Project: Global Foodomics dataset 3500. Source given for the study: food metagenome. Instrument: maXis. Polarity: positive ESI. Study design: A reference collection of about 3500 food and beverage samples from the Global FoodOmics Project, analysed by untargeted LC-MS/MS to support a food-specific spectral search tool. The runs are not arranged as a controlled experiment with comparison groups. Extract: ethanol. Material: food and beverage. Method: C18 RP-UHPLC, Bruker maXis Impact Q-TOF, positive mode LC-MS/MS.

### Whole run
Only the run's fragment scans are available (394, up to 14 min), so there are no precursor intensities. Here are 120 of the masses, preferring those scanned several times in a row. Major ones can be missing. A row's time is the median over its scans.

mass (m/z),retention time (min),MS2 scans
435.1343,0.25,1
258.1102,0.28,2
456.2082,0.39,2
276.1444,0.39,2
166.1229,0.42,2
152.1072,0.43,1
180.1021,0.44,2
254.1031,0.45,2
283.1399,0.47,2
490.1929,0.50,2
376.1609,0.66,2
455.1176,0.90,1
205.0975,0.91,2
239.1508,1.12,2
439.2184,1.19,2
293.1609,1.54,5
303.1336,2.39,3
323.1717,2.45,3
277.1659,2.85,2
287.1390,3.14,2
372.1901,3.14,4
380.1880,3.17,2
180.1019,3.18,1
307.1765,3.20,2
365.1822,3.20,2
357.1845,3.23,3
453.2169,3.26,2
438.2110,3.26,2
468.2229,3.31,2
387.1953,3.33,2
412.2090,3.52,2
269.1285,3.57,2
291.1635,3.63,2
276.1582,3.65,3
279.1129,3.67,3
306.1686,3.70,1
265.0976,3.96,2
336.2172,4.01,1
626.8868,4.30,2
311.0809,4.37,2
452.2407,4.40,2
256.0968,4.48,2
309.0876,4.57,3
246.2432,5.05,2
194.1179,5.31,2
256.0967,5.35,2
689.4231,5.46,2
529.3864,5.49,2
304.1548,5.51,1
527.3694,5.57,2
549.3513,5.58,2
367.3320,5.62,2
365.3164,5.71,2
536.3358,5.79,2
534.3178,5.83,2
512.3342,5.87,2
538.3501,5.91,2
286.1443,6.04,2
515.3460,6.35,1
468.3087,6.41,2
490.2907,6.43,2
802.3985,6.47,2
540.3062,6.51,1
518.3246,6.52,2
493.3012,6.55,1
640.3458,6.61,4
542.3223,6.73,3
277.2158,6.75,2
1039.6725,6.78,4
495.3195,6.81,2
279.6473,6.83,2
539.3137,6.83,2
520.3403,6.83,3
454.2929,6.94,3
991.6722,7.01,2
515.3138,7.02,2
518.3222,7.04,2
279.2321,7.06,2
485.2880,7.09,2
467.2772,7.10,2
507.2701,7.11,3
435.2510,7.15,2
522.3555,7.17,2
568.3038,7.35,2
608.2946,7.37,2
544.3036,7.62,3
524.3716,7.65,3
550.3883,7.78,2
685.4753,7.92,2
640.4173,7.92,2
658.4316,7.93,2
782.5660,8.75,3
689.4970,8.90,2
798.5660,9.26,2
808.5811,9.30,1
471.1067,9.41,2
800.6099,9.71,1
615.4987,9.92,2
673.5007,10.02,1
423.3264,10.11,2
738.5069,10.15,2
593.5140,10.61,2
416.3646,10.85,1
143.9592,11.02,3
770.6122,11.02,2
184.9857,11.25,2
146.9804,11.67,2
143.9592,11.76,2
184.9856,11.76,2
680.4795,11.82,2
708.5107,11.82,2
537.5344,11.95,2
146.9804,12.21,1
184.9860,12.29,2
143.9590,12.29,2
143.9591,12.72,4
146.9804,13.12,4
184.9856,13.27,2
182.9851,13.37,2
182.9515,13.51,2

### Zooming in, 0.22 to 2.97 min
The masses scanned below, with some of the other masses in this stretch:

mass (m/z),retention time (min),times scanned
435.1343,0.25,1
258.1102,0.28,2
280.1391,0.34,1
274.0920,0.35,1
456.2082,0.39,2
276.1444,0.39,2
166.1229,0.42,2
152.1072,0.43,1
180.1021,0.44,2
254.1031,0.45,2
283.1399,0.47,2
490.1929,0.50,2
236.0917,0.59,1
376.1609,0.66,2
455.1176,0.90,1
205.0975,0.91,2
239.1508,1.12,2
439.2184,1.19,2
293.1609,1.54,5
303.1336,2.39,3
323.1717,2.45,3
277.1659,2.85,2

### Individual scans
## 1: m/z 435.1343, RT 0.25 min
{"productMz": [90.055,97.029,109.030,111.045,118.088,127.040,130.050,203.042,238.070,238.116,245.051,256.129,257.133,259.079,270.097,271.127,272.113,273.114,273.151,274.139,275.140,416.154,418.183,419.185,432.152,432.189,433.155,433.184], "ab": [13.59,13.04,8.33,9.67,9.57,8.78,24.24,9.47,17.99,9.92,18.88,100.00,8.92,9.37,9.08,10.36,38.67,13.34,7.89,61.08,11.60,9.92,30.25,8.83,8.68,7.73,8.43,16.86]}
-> Small ions: 130.050 C5H8NO3+, 111.045 C6H7O2+, 97.029 C5H5O2+, 90.055 C3H8NO2+. Formula: undetermined. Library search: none.

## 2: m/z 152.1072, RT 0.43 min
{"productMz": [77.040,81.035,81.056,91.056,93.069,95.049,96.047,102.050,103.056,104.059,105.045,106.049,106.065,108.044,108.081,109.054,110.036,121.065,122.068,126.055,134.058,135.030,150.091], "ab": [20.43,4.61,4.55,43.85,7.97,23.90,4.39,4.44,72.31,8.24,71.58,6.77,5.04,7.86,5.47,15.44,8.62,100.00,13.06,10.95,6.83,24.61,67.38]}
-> Ion formula probably C9H14NO+. May be an in-source fragment.

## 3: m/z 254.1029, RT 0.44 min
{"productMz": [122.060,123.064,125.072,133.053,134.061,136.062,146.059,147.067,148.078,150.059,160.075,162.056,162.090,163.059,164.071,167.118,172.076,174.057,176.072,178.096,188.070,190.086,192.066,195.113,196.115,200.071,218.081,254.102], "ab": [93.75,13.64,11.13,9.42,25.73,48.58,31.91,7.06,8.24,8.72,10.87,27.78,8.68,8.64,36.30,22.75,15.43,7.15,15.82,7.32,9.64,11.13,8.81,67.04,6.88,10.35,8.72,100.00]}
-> Ion formula C12H16NO5+; adduct and structure open. This scan alone may not settle the call.

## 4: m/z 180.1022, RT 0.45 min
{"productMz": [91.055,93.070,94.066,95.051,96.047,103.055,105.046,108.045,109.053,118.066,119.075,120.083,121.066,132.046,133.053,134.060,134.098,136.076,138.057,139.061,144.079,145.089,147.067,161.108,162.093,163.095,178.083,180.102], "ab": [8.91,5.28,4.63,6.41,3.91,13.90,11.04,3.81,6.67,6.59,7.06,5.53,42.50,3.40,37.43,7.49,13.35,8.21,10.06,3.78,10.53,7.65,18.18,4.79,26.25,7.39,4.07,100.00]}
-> Likely formula C10H13NO2 ([M+H]+, ion C10H14NO2+). This scan alone may not settle the call.
Peaks:
180.102 = precursor
162.093 = C10H12NO+
145.089 = C10H11N+•
136.076 = C8H10NO+
134.060 = C8H8NO+
133.053 = C8H7NO+•
132.046 = C8H6NO+
121.066 = C8H9O+
118.066 = C8H8N+
109.053 = C6H7NO+•
108.045 = C6H6NO+
103.055 = C8H7+
93.070 = C7H9+
91.055 = C7H7+

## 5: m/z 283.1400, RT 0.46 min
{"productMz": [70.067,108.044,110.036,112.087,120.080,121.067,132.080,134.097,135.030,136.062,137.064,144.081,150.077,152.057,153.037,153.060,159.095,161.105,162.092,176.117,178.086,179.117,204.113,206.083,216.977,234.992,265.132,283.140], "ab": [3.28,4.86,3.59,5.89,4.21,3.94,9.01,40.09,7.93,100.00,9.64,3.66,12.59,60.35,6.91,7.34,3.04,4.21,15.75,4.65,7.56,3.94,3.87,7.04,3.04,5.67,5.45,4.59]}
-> Likely formula C12H18N4O4 ([M+H]+, ion C12H19N4O4+). This scan alone may not settle the call.
Peaks:
283.140 = precursor
162.092 = C10H12NO+
150.077 = C5H12NO4+
136.062 = C4H10NO4+
135.030 = C5H3N4O+
134.097 = C9H12N+
132.080 = C9H10N+
112.087 = C5H10N3+
108.044 = C6H6NO+

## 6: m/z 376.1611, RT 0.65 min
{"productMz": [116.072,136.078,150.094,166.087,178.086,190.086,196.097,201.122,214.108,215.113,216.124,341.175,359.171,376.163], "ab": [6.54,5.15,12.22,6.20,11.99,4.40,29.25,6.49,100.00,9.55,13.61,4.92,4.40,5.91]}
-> Losses from the precursor: C6H10O5 to 214.108, C6H12O6 to 196.097. Small ions: 166.087 C9H12NO2+. Tentative formulas, best first: C17H30NO4S2+ 0.14. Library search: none.

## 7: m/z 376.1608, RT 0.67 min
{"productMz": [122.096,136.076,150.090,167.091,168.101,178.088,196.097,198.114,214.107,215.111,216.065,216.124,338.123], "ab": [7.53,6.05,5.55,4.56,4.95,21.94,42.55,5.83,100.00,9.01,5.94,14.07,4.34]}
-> Likely formula C16H25NO9 ([M+H]+, ion C16H26NO9+).
Peaks:
216.124 = C10H18NO4+
214.107 = C10H16NO4+
198.114 = C10H16NO3+
196.097 = C10H14NO3+
136.076 = C8H10NO+
122.096 = C8H12N+

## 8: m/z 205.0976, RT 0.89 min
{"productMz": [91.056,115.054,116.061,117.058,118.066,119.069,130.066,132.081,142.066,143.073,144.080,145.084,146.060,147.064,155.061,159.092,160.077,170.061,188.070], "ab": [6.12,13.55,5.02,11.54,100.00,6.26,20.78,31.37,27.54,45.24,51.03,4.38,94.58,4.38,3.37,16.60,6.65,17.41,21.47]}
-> Tryptophan, C11H12N2O2, [M+H]+, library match (level 2). SMILES NC(Cc1c[nH]c2ccccc12)C(=O)O.
Peaks:
188.070 = C11H10NO2+
170.061 = C11H8NO+
159.092 = C10H11N2+ tryptophan immonium
146.060 = C9H8NO+
144.080 = C10H10N+
143.073 = C10H9N+•
142.066 = C10H8N+
132.081 = C9H10N+ (*Cc1c[nH]c2ccccc12)
130.066 = C9H8N+ indolylmethyl (quinolinium)
118.066 = C8H8N+ (*c1c[nH]c2ccccc12)
117.058 = C8H7N+•
115.054 = C9H7+

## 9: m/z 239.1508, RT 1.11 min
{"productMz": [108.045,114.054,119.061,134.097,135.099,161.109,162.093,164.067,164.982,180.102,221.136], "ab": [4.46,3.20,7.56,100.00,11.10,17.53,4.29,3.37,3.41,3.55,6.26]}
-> Ion formula probably C11H19N4O2+. This spectrum alone may not be enough to confirm it.
Peaks:
134.097 = C9H12N+
119.061 = C7H7N2+
108.045 = C6H6NO+

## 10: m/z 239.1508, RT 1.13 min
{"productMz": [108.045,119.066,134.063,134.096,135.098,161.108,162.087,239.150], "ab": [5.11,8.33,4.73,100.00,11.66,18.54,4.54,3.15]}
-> Ion formula C11H19N4O2+; adduct and structure open.
Peaks:
239.150 = precursor
161.108 = C10H13N2+
134.096 = C9H12N+
108.045 = C6H6NO+

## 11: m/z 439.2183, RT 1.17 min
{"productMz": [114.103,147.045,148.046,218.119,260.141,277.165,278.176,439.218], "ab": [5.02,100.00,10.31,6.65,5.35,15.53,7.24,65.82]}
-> Likely formula C20H30N4O7 ([M+H]+, ion C20H31N4O7+).
Ranked candidates for C20H30N4O7 [M+H]+:
N=C(N)NCCCCNC(=O)C=Cc1ccc(OC2OC(CO)C(O)C(O)C2O)cc1 (in silico) 0.20
other 0.80
Peaks:
439.218 = precursor
278.176 = C16H24NO3+
277.165 = C13H25O6+
260.141 = C14H18N3O2+
218.119 = C13H16NO2+
147.045 = C9H7O2+
114.103 = C5H12N3+

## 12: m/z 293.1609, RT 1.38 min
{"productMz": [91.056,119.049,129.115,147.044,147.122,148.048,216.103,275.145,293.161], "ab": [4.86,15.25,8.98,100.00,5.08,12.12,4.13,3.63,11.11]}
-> Likely formula C14H20N4O3 ([M+H]+, ion C14H21N4O3+).
Ranked candidates for C14H20N4O3 [M+H]+:
N=C(N)NCC(O)CCNC(=O)C=Cc1ccc(O)cc1 0.27
NC(N)=NCCC(O)CNC(=O)C=Cc1ccc(O)cc1 0.04
other 0.69
Peaks:
293.161 = precursor
216.103 = C13H14NO2+
147.044 = C9H7O2+
119.049 = C8H7O+

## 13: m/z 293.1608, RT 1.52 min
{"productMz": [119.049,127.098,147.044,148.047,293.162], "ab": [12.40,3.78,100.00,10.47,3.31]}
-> Likely formula C14H20N4O3 ([M+H]+, ion C14H21N4O3+). Likely class: Cinnamic acids and derivatives.
Ranked candidates for C14H20N4O3 [M+H]+:
N=C(N)NCC(O)CCNC(=O)C=Cc1ccc(O)cc1 0.27
NC(N)=NCCC(O)CNC(=O)C=Cc1ccc(O)cc1 0.04
other 0.69
Peaks:
293.162 = precursor
147.044 = C9H7O2+
119.049 = C8H7O+

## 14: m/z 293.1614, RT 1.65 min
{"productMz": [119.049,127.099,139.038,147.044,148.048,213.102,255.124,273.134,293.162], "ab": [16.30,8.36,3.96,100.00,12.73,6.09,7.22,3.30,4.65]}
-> Likely formula C14H20N4O3 ([M+H]+, ion C14H21N4O3+).
Ranked candidates for C14H20N4O3 [M+H]+:
N=C(N)NCC(O)CCNC(=O)C=Cc1ccc(O)cc1 0.27
NC(N)=NCCC(O)CNC(=O)C=Cc1ccc(O)cc1 0.04
other 0.69
Peaks:
293.162 = precursor
213.102 = C13H13N2O+
147.044 = C9H7O2+
127.099 = C5H11N4+
119.049 = C8H7O+

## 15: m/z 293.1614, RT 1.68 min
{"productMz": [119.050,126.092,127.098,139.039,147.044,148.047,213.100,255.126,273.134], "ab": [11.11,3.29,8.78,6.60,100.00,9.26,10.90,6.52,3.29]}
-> Likely formula C14H20N4O3 ([M+H]+, ion C14H21N4O3+).
Ranked candidates for C14H20N4O3 [M+H]+:
N=C(N)NCC(O)CCNC(=O)C=Cc1ccc(O)cc1 0.27
NC(N)=NCCC(O)CNC(=O)C=Cc1ccc(O)cc1 0.04
other 0.69
Peaks:
147.044 = C9H7O2+
139.039 = C7H7O3+
127.098 = C5H11N4+
119.050 = C8H7O+

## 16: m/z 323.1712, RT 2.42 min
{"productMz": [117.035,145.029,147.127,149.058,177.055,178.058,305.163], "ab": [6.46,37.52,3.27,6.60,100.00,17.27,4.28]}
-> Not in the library, but it fragments like Feruloyl agmatine (COc1cc(C=CC(=O)NCCCCN=C(N)N)ccc1O) offset by +15.9949 = +O. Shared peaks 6, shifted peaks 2. Likely C15H22N4O4, observed as [M+H]+. Probably an extra oxygen (hydroxylated or oxidized form); the site is not known. The link is tentative.
Peaks:
177.055 = C10H9O3+
145.029 = C9H5O2+

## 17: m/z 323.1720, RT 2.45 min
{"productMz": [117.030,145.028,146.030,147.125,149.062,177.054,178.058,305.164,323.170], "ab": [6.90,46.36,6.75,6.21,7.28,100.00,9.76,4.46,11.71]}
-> Likely formula C15H22N4O4 ([M+H]+, ion C15H23N4O4+).
Ranked candidates for C15H22N4O4 [M+H]+:
COc1cc(C=CC(=O)NCCC(O)CNC(=N)N)ccc1O (in silico) 0.11
COc1cc(C=CC(=O)NCC(O)CCNC(=N)N)ccc1O (in silico) 0.03
other 0.86
Peaks:
323.170 = precursor
177.054 = C10H9O3+
145.028 = C9H5O2+
117.030 = C3H5N2O3+

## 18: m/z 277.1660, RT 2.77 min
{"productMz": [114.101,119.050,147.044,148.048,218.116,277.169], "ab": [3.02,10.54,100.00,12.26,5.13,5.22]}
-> C14H20N4O2, seen as [M+H]+. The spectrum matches Coumaroyl agmatine, NC(N)=NCCCCNC(=O)C=Cc1ccc(O)cc1 (MSI level 2).
Peaks:
277.169 = precursor
147.044 = C9H7O2+ coumaroyl acylium
119.050 = C8H7O+ (*C=Cc1ccc(O)cc1)

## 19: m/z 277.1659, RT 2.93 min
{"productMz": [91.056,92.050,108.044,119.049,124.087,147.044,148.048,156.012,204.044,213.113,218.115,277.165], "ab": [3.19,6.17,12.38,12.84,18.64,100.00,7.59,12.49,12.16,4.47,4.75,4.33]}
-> Tentatively Coumaroyl agmatine, NC(N)=NCCCCNC(=O)C=Cc1ccc(O)cc1 (C14H20N4O2, [M+H]+). Likely class: Cinnamic acids and derivatives.
Ranked candidates for C14H20N4O2 [M+H]+:
Coumaroyl agmatine, NC(N)=NCCCCNC(=O)C=Cc1ccc(O)cc1 0.67
other 0.33
Peaks:
277.165 = precursor
147.044 = C9H7O2+
124.087 = C6H10N3+
119.049 = C8H7O+
108.044 = C6H6NO+
92.050 = C6H6N+

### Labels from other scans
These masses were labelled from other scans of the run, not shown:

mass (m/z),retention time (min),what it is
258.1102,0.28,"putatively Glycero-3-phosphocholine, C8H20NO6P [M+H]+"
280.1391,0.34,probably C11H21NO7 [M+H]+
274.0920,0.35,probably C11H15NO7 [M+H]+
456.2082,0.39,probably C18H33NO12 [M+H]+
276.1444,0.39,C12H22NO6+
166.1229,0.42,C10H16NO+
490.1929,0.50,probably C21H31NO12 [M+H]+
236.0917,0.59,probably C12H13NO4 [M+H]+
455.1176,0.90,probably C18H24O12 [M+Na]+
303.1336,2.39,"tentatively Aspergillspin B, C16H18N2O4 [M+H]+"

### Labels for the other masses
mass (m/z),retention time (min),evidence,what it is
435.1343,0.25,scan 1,not assigned
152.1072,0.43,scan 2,tentatively C9H14NO+
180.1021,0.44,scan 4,probably C10H13NO2 [M+H]+
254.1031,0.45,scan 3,probably C12H16NO5+
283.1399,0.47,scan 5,probably C12H18N4O4 [M+H]+
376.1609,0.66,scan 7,probably C16H25NO9 [M+H]+
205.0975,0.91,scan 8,"putatively Tryptophan, C11H12N2O2 [M+H]+"
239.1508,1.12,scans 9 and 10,tentatively C11H19N4O2+
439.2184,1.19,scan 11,probably C20H30N4O7 [M+H]+
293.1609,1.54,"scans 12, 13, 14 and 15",probably C14H20N4O3 [M+H]+
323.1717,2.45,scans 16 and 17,probably C15H22N4O4 [M+H]+
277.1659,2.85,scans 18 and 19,"putatively Coumaroyl agmatine, C14H20N4O2 [M+H]+"